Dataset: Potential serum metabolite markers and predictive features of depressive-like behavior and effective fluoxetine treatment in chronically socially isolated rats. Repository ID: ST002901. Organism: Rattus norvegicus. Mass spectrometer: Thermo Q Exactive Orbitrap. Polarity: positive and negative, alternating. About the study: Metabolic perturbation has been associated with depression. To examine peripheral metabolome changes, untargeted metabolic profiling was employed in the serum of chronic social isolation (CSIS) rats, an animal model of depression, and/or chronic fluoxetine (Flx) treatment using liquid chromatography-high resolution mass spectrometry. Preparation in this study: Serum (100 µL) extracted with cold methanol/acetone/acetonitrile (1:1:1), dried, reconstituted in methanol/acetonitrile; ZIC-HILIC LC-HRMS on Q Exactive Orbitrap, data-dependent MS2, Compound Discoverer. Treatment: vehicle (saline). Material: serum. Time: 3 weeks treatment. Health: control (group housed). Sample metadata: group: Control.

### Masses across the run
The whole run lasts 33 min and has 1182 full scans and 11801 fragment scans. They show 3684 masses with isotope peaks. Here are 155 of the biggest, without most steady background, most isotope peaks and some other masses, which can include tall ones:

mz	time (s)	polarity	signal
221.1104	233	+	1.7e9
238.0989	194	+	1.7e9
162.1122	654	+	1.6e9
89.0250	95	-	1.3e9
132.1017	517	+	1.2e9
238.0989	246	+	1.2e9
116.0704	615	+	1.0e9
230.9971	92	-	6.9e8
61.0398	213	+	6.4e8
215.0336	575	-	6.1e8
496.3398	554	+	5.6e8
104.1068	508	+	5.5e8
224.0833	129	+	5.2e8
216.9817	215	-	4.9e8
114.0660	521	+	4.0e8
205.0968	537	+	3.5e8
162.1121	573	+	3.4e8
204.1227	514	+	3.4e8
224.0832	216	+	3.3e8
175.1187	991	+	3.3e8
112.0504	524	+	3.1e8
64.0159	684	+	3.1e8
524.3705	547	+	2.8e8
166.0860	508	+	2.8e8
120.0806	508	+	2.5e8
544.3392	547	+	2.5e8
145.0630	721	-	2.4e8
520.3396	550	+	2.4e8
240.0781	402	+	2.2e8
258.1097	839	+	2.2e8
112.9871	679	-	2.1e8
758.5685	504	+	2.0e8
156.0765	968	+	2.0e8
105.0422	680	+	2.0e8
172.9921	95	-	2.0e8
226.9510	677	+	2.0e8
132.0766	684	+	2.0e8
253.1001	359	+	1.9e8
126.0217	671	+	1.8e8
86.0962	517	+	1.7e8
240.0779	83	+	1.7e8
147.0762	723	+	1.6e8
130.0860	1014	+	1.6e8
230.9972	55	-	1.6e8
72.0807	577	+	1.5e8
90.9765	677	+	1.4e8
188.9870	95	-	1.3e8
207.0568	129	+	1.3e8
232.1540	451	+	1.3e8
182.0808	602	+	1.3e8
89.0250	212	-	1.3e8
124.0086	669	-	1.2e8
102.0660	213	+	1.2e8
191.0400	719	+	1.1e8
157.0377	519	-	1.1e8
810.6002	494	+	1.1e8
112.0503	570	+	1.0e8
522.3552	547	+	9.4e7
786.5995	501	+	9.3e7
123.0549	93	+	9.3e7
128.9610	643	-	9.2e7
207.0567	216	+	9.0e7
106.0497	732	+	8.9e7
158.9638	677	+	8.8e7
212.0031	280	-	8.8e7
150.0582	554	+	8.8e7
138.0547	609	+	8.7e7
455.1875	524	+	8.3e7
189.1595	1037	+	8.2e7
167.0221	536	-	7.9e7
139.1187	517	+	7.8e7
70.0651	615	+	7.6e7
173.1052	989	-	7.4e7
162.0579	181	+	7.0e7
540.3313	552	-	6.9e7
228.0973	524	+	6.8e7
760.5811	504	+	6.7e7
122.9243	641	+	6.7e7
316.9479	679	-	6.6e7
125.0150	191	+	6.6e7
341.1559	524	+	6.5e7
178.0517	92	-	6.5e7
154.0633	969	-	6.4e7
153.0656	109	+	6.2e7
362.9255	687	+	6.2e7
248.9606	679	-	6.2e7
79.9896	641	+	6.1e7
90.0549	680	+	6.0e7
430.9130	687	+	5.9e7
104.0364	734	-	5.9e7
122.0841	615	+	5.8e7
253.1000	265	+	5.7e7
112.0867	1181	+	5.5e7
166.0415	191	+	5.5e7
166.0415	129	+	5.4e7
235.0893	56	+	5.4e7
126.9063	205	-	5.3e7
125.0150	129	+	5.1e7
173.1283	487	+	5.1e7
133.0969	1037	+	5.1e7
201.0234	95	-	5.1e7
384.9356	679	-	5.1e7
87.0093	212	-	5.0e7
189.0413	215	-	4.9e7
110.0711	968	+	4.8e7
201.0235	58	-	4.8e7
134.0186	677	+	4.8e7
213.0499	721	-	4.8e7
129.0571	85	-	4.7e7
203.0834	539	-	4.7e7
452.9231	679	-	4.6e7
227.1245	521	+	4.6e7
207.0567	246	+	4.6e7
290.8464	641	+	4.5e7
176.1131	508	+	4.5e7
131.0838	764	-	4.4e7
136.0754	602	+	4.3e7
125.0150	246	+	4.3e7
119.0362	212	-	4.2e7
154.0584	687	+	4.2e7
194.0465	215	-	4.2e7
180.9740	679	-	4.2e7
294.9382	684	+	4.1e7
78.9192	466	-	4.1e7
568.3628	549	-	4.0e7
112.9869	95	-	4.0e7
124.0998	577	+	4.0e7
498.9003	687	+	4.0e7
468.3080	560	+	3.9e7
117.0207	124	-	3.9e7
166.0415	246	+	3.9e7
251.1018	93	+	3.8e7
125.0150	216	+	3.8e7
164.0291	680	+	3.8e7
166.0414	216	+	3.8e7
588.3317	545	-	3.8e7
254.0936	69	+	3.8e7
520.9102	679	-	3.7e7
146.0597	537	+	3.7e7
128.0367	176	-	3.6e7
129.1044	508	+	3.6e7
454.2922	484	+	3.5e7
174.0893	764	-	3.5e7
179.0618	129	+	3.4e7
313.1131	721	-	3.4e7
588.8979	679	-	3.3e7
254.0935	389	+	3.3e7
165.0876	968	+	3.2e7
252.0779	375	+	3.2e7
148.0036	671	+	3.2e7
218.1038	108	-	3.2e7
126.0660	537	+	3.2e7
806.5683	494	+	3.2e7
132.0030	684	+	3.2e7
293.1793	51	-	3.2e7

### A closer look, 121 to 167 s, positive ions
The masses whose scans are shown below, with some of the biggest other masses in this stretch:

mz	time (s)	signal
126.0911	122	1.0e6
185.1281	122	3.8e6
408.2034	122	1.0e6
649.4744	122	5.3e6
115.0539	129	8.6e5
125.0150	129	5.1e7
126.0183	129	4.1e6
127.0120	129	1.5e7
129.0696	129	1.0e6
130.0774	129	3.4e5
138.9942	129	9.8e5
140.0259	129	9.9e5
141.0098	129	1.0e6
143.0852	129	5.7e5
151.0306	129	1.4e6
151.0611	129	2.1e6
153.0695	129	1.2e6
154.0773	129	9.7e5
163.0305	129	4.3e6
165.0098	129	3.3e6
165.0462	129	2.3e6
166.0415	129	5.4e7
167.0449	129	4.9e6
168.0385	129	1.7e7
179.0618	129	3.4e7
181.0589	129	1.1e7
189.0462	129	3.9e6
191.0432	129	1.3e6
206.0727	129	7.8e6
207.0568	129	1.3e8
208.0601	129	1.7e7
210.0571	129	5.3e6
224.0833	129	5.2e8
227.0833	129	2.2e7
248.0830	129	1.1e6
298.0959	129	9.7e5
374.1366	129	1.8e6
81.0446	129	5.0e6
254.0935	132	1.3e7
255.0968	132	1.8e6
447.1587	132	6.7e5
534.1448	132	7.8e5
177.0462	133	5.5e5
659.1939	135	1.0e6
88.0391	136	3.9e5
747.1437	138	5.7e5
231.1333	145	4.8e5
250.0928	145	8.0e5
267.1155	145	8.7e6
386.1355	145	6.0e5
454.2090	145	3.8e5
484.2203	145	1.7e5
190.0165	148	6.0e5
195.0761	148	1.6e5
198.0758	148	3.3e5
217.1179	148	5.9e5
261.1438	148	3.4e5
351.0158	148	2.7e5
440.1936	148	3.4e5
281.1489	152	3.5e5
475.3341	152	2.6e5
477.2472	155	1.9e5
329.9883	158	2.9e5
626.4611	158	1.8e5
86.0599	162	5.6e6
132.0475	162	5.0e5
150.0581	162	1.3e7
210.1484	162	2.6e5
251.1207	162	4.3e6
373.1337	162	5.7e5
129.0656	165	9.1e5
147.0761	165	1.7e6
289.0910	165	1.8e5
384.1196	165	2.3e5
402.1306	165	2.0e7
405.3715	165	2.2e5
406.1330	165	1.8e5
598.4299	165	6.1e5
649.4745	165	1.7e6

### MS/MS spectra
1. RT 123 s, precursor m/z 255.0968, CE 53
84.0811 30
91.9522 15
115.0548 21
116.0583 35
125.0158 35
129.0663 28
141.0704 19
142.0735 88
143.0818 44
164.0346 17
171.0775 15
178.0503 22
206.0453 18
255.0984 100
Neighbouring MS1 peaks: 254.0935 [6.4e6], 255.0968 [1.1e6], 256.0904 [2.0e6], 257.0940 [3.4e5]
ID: Ion formula probably C13H17ClNO2+. What was isolated is the M+1 isotope of that ion.

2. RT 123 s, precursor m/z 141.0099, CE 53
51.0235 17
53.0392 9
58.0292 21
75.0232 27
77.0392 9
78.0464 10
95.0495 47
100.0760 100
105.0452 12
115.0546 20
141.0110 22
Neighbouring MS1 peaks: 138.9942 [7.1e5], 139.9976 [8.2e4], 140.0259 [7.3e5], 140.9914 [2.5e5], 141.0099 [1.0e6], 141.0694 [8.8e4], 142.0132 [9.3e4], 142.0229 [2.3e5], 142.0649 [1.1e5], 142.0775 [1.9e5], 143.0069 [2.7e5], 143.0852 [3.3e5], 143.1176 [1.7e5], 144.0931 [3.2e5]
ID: Formula: undetermined. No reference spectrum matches.

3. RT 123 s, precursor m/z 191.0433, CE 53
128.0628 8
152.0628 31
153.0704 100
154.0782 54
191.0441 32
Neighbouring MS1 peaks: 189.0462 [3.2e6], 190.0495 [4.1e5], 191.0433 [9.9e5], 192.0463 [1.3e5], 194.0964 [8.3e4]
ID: Ion formula C12H10Cl+; adduct and structure open. What was isolated is the M+2 isotope of that ion.

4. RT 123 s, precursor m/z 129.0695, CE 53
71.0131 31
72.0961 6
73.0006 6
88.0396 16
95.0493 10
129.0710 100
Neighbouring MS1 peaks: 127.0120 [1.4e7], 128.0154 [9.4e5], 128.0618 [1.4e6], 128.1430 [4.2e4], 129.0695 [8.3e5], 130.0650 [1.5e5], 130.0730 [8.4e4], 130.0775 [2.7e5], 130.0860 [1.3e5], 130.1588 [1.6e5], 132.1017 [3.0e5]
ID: Ion formula probably C10H9+. This scan alone may not settle the call.

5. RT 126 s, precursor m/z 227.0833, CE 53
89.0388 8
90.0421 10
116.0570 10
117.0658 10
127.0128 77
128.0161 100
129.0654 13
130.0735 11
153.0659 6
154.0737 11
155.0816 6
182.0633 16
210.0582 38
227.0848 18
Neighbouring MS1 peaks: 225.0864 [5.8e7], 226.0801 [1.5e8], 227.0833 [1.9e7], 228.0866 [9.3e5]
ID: Reads as iron adduct ion (FeC9H19N2O+). This scan alone may not settle the call.

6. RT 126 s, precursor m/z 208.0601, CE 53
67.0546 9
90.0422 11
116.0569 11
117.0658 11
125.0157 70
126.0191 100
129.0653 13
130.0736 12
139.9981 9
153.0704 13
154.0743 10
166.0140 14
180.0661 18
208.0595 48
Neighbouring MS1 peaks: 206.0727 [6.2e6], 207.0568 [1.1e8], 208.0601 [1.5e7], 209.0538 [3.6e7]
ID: Ion formula C12H12ClO+; adduct and structure open. What was isolated is the M+1 isotope of that ion.

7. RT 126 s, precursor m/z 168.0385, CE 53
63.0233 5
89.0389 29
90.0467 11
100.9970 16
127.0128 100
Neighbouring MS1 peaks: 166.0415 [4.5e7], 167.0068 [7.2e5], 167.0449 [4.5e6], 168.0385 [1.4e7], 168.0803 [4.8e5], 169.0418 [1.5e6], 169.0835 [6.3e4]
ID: Ion formula C9H9ClN+; adduct and structure open. What was isolated is the M+2 isotope of that ion.

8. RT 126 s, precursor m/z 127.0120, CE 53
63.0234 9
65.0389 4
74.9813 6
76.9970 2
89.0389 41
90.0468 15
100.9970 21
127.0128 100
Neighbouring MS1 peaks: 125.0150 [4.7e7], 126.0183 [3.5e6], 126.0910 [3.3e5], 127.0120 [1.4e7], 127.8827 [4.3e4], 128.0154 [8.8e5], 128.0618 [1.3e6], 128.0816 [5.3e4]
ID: Ion formula C7H6Cl+; adduct and structure open. What was isolated is the M+2 isotope of that ion.

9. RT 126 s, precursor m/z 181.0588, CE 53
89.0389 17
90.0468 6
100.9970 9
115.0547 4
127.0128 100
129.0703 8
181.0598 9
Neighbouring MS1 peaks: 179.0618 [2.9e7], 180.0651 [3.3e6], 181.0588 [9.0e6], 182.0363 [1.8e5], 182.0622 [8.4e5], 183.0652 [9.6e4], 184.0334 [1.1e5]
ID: Ion formula C11H12Cl+; adduct and structure open. What was isolated is the M+2 isotope of that ion.

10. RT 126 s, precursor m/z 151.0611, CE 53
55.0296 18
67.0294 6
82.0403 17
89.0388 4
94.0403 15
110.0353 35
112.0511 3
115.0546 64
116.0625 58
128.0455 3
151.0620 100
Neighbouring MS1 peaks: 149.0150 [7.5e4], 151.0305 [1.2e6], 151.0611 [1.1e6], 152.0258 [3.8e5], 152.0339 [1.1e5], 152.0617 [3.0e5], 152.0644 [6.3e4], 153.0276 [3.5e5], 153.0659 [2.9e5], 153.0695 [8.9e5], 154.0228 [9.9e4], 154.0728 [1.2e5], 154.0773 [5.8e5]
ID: Formula: undetermined. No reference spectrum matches. The spectrum may be mixed.

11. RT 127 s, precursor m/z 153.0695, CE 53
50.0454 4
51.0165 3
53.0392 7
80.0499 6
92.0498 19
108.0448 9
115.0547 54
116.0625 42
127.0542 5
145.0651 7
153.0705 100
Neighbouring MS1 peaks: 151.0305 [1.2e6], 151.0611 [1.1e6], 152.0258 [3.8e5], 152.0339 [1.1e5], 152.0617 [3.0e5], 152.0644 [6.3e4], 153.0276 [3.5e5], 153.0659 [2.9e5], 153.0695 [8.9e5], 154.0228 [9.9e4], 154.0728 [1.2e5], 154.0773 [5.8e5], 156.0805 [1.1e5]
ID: Ion formula probably C12H9+.

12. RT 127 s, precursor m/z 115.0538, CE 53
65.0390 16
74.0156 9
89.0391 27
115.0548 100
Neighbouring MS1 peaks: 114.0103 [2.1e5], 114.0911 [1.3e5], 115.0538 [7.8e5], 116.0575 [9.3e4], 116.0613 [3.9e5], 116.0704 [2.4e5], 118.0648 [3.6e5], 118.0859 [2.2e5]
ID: Ion formula probably C9H7+.
Annotated peaks:
115.0548 C9H7+ precursor
89.0391 C7H5+ loss of C2H2
65.0390 C5H5+ loss of C4H2

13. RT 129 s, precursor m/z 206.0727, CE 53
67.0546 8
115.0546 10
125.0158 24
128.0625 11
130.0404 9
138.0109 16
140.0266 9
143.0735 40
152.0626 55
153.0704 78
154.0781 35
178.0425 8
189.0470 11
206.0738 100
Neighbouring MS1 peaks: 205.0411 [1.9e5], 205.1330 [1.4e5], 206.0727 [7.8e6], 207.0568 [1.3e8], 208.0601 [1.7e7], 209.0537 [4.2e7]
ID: Ion formula C12H13ClN+; adduct and structure open. Likely class: Benzene and substituted derivatives. Another ion of the same compound would help confirm this.
Annotated peaks:
206.0738 C12H13ClN+ precursor
189.0470 C12H10Cl+ loss of NH3
178.0425 C10H9ClN+ loss of C2H4
154.0781 C12H10+•
143.0735 C10H9N+•
140.0266 C7H7ClN+ loss of C5H6
138.0109 C7H5ClN+ loss of C5H8
128.0625 C10H8+•
125.0158 C7H6Cl+ loss of C5H7N
115.0546 C9H7+ loss of C3H6ClN
67.0546 C5H7+ loss of C7H6ClN

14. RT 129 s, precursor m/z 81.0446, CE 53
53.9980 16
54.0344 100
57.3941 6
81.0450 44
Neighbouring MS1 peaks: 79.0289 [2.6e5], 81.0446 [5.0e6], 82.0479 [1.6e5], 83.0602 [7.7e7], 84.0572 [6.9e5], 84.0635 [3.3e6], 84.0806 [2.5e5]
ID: Ion C4H5N2+, likely [M+H]+ of C4H4N2; structure open.
Ranked candidates for C4H4N2 [M+H]+:
Pyrimidine, c1cncnc1 (29%)
Pyridazine, c1ccnnc1 (7%)
Pyrazine, c1cnccn1 (7%)
something else (57%)
Annotated peaks:
81.0450 C4H5N2+ precursor
54.0344 C3H4N+ loss of HCN

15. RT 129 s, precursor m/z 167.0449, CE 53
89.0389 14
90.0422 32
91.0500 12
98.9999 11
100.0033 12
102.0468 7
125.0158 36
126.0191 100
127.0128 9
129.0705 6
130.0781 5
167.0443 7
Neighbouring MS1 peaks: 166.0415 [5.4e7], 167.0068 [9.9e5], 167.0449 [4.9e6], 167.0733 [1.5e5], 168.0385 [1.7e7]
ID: Ion formula C9H9ClN+; adduct and structure open. What was isolated is the M+1 isotope of that ion.

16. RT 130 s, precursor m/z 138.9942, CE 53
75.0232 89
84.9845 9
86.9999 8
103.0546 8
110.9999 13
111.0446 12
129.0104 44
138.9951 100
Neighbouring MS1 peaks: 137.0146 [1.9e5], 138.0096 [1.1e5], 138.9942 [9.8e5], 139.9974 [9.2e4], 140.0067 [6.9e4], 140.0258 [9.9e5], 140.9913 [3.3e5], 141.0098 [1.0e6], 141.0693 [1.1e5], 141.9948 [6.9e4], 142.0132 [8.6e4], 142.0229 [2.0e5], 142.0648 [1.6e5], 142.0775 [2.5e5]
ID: Ion formula probably C7H4ClO+.
Annotated peaks:
138.9951 C7H4ClO+ precursor
110.9999 C6H4Cl+ loss of CO
84.9845 C4H2Cl+ loss of C3H2O

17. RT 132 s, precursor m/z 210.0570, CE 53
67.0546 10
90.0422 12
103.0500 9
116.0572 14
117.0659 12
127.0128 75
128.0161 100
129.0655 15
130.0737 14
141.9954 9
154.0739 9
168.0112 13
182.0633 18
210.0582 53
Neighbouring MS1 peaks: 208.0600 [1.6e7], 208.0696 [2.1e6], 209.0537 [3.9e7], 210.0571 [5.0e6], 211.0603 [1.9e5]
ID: Reads as iron adduct ion (FeC9H16NO+).

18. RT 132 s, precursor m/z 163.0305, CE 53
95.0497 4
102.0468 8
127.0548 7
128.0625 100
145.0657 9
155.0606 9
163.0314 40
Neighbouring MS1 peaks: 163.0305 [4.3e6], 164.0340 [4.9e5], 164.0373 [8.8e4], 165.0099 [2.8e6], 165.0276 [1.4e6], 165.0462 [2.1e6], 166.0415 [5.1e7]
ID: Ion C10H8Cl+, likely [M+H]+ of C10H7Cl; structure open.
Annotated peaks:
163.0314 C10H8Cl+ precursor
128.0625 C10H8+•
127.0548 C10H7+ loss of HCl

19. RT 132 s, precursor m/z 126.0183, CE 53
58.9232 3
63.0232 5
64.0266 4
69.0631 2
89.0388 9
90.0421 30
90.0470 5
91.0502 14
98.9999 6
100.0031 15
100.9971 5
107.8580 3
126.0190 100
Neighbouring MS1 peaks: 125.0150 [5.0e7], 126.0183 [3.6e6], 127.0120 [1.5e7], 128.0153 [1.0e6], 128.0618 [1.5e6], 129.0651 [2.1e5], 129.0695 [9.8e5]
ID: Ion formula C7H6Cl+; adduct and structure open. What was isolated is the M+1 isotope of that ion.

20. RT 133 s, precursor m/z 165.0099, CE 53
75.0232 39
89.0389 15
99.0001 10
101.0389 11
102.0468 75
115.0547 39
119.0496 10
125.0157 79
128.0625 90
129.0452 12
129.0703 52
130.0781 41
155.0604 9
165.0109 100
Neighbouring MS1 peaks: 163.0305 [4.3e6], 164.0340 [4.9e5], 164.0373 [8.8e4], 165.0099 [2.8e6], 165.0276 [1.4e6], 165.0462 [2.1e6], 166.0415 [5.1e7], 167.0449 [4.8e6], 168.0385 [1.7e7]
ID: Ion formula probably C9H6ClO+. The call may need more than this one scan. The spectrum may be mixed.

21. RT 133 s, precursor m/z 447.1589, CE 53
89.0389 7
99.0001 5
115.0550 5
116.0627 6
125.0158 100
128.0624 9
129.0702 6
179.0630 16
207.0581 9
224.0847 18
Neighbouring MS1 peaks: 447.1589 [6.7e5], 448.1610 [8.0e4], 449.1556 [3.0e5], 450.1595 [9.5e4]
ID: Ion formula C24H29Cl2N2O2+; adduct and structure open.
Annotated peaks:
224.0847 C12H15ClNO+
207.0581 C12H12ClO+
179.0630 C11H12Cl+
129.0702 C10H9+
125.0158 C7H6Cl+
115.0550 C9H7+
99.0001 C5H4Cl+
89.0389 C7H5+

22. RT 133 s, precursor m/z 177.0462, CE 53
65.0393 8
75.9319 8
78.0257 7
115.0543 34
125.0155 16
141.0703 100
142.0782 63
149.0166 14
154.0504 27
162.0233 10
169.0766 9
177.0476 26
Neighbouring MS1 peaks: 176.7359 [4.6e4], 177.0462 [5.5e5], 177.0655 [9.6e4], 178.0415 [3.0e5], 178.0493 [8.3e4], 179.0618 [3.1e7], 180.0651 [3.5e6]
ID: Ion formula C11H10Cl+; adduct and structure open.
Annotated peaks:
177.0476 C11H10Cl+ precursor
162.0233 C10H7Cl+•
149.0166 C9H6Cl+ loss of C2H4
142.0782 C11H10+•
141.0703 C11H9+ loss of HCl
125.0155 C7H6Cl+ loss of C4H4
115.0543 C9H7+ loss of C2H3Cl
65.0393 C5H5+ loss of C6H5Cl

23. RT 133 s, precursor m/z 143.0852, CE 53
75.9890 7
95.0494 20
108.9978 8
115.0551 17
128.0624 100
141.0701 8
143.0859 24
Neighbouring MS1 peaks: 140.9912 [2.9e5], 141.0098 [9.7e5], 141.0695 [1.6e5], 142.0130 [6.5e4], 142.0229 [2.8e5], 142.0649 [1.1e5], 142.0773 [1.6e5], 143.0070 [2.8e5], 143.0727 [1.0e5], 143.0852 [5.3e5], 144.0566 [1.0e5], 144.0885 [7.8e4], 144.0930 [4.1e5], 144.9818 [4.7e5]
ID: Ion formula C11H11+; adduct and structure open.
Annotated peaks:
143.0859 C11H11+ precursor
128.0624 C10H8+•
115.0551 C9H7+ loss of C2H4

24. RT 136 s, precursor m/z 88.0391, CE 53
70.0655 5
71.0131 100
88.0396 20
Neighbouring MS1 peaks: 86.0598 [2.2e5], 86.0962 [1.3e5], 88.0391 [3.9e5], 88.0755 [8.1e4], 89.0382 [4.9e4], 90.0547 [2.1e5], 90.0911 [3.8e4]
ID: Ion formula C3H6NO2+; adduct and structure open.
Annotated peaks:
88.0396 C3H6NO2+ precursor
71.0131 C3H3O2+ loss of NH3

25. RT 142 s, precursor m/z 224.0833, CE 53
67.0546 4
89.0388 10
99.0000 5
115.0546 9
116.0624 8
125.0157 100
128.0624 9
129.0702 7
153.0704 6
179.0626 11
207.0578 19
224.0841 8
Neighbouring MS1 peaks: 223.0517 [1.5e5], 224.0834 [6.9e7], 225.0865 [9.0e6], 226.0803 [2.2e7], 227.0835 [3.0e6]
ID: [M+H]+ of C12H14ClNO. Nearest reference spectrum Norketamine, NC1(c2ccccc2Cl)CCCCC1=O; the fit is partial, so an isomer is as likely.
Annotated peaks:
224.0841 C12H15ClNO+ precursor
207.0578 C12H12ClO+ loss of NH3
179.0626 C11H12Cl+ loss of CH3NO
129.0702 C10H9+ loss of C2H6ClNO
125.0157 C7H6Cl+ loss of C5H9NO
115.0546 C9H7+ loss of C3H8ClNO
67.0546 C5H7+ loss of C7H8ClNO

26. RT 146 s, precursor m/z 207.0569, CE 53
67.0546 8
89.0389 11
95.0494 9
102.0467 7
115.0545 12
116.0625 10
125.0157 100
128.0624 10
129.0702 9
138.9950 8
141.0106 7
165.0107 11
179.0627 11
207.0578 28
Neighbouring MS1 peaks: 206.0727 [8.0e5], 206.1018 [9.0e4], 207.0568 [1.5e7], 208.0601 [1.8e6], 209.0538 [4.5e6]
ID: Elutes with scan 25, and the two masses fit one molecule, C12H14ClNO, as [M+H]+ there and [M+H-NH3]+ here. That would make the ion C12H12ClO+.
Annotated peaks:
207.0578 C12H12ClO+ precursor
179.0627 C11H12Cl+ loss of CO
165.0107 C9H6ClO+ loss of C3H6
141.0106 C7H6ClO+ loss of C5H6
138.9950 C7H4ClO+ loss of C5H8
129.0702 C10H9+ loss of C2H3ClO
125.0157 C7H6Cl+ loss of C5H6O
116.0625 C9H8+•
115.0545 C9H7+ loss of C3H5ClO
95.0494 C6H7O+ loss of C6H5Cl
89.0389 C7H5+ loss of C5H7ClO
67.0546 C5H7+ loss of C7H5ClO

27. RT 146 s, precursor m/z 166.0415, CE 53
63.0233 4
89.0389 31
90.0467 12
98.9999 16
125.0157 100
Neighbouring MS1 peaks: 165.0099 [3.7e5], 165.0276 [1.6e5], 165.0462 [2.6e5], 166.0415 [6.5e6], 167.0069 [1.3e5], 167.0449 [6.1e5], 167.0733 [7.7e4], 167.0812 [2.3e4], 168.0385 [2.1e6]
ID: Ion formula C9H9ClN+; adduct and structure open. Likely class: Benzene and substituted derivatives.
Annotated peaks:
125.0157 C7H6Cl+ loss of C2H3N
98.9999 C5H4Cl+ loss of C4H5N
90.0467 C7H6+•
89.0389 C7H5+ loss of C2H4ClN
63.0233 C5H3+ loss of C4H6ClN

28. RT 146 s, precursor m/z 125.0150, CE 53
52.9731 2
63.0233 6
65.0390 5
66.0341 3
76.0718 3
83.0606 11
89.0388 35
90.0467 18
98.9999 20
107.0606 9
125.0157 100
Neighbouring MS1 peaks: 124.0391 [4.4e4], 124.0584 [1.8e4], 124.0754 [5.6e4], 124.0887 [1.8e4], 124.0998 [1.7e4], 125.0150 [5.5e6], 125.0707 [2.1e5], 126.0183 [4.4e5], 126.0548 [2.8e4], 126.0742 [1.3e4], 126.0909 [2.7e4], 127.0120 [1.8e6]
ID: Appears at about the same time as scan 25, whose fragments include this mass, so it may be a piece formed before the scan. Going by this scan only: Ion formula C7H6Cl+; adduct and structure open.
Annotated peaks:
125.0157 C7H6Cl+ precursor
98.9999 C5H4Cl+ loss of C2H2
90.0467 C7H6+•
89.0388 C7H5+ loss of HCl
65.0390 C5H5+ loss of C2HCl
63.0233 C5H3+ loss of C2H3Cl

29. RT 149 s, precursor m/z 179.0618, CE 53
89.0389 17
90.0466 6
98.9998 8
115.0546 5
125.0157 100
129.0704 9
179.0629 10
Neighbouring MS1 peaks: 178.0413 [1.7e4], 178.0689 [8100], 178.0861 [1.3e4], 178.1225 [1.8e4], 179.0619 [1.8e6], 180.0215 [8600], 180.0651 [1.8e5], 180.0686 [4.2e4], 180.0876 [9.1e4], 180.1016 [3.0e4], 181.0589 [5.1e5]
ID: Appears at about the same time as scan 25, whose fragments include this mass, so it may be a piece formed before the scan. Without that clue: Ion formula C11H12Cl+; adduct and structure open.
Annotated peaks:
179.0629 C11H12Cl+ precursor
129.0704 C10H9+ loss of CH3Cl
125.0157 C7H6Cl+ loss of C4H6
115.0546 C9H7+ loss of C2H5Cl
98.9998 C5H4Cl+ loss of C6H8
89.0389 C7H5+ loss of C4H7Cl

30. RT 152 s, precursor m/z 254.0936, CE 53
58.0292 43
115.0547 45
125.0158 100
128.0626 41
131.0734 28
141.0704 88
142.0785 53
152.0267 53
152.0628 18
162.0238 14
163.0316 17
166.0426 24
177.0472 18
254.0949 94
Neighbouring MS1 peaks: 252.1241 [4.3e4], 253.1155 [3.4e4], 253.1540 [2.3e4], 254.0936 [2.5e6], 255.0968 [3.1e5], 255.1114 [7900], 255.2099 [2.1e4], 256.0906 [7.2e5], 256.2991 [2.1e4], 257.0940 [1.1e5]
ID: Ion C13H17ClNO2+, likely [M+H]+ of C13H16ClNO2; structure open.
Ranked candidates for C13H16ClNO2 [M+H]+:
4-Hydroxyketamine, CNC1(c2ccccc2Cl)CC(O)CCC1=O (12%)
Cyclohexanone, 2-(2-chlorophenyl)-6-hydroxy-2-(methylamino), CNC1(c2ccccc2Cl)CCCC(O)C1=O (12%)
CNC1(c2ccccc2Cl)CCC(O)CC1=O (9%)
something else (67%)
Annotated peaks:
254.0949 C13H17ClNO2+ precursor
177.0472 C11H10Cl+ loss of C2H7NO2
166.0426 C9H9ClN+ loss of C4H8O2
163.0316 C10H8Cl+ loss of C3H9NO2
162.0238 C10H7Cl+•
152.0628 C12H8+•
152.0267 C8H7ClN+ loss of C5H10O2
142.0785 C11H10+•
141.0704 C11H9+
131.0734 C9H9N+•
128.0626 C10H8+•
125.0158 C7H6Cl+ loss of C6H11NO2
115.0547 C9H7+ loss of C4H10ClNO2
58.0292 C2H4NO+ loss of C11H13ClO

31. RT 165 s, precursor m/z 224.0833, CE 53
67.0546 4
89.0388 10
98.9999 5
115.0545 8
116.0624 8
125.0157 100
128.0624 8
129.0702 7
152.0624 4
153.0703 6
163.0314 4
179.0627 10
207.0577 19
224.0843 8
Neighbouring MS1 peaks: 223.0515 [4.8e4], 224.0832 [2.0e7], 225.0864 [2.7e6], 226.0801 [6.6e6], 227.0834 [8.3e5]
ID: C12H14ClNO, [M+H]+: Norketamine or an isomer (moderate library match). NC1(c2ccccc2Cl)CCCCC1=O.
Annotated peaks:
224.0843 C12H15ClNO+ precursor
207.0577 C12H12ClO+ loss of NH3
179.0627 C11H12Cl+ loss of CH3NO
163.0314 C10H8Cl+ loss of C2H7NO
129.0702 C10H9+ loss of C2H6ClNO
125.0157 C7H6Cl+ loss of C5H9NO
115.0545 C9H7+ loss of C3H8ClNO
67.0546 C5H7+ loss of C7H8ClNO

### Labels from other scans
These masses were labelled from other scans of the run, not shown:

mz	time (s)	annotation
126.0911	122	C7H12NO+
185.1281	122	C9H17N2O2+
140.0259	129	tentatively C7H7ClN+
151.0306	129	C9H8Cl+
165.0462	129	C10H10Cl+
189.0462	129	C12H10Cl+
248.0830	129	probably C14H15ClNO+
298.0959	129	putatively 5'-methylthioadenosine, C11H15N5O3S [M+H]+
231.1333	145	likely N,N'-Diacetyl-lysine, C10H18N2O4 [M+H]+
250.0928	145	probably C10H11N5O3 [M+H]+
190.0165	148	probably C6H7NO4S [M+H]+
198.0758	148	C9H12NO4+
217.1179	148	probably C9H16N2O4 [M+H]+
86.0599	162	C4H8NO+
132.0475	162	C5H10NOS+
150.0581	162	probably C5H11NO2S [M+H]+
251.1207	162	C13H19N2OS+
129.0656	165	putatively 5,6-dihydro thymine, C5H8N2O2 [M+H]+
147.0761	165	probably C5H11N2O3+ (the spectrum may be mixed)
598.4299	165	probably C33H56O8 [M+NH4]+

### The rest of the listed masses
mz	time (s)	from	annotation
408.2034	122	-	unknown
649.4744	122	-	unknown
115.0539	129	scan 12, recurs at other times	tentatively C9H7+ (perhaps background, or a peak's tail)
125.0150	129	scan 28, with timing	C7H6Cl+, probably an in-source fragment of the molecule that gives 224.0833 (tentatively Norketamine or an isomer)
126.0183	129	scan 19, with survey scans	probably an isotope peak of 125.0150
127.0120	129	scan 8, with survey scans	probably an isotope peak of 125.0150
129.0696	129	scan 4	tentatively C10H9+
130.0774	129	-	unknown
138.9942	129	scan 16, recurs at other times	tentatively C7H4ClO+ (perhaps background, or a peak's tail)
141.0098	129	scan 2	unknown
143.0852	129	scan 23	C11H11+
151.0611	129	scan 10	unknown
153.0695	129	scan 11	tentatively C12H9+
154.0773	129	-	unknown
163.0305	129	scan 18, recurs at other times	probably C10H7Cl [M+H]+ (perhaps background, or a peak's tail)
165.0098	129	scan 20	tentatively C9H6ClO+ (the spectrum may be mixed)
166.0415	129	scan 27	C9H9ClN+
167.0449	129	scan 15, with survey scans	probably an isotope peak of 166.0415
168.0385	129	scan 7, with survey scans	probably an isotope peak of 166.0415
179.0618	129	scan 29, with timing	C11H12Cl+, probably an in-source fragment of the molecule that gives 224.0833 (tentatively Norketamine or an isomer)
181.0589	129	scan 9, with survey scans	probably an isotope peak of 179.0618
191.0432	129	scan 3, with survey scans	probably an isotope peak of 189.0462
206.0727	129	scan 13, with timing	probably [M+H-H2O]+ of the molecule that gives 224.0833 (tentatively Norketamine or an isomer)
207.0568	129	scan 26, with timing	probably [M+H-NH3]+ of the molecule that gives 224.0833 (tentatively Norketamine or an isomer)
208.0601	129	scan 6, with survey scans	probably an isotope peak of 207.0568
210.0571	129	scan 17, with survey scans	probably an isotope peak of 207.0568
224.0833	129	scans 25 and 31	tentatively Norketamine or an isomer, C12H14ClNO [M+H]+
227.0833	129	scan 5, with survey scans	probably an isotope peak of 224.0833
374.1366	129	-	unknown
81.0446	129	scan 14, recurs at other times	probably C4H4N2 [M+H]+ (perhaps background, or a peak's tail)
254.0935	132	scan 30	probably C13H16ClNO2 [M+H]+
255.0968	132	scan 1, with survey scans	probably an isotope peak of 254.0935
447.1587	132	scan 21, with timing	probably [2M+H]+ of the molecule that gives 224.0833 (tentatively Norketamine or an isomer)
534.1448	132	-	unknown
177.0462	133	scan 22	C11H10Cl+
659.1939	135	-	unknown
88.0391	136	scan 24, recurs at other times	C3H6NO2+ (perhaps background, or a peak's tail)
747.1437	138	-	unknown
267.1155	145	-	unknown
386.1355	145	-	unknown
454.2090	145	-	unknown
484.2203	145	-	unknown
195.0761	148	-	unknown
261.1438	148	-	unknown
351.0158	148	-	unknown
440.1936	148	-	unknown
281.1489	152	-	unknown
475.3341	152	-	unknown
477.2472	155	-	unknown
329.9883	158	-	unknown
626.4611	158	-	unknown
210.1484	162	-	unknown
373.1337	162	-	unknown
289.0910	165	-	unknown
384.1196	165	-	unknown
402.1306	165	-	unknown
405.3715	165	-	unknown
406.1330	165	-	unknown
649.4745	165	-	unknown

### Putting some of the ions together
- At 129 s, 6 masses probably come from one molecule, tentatively Norketamine or an isomer (C12H14ClNO): 224.0833 [M+H]+, 206.0727 [M+H-H2O]+, 447.1587 [2M+H]+, 207.0568 [M+H-NH3]+, 125.0150 fragment and 179.0618 fragment.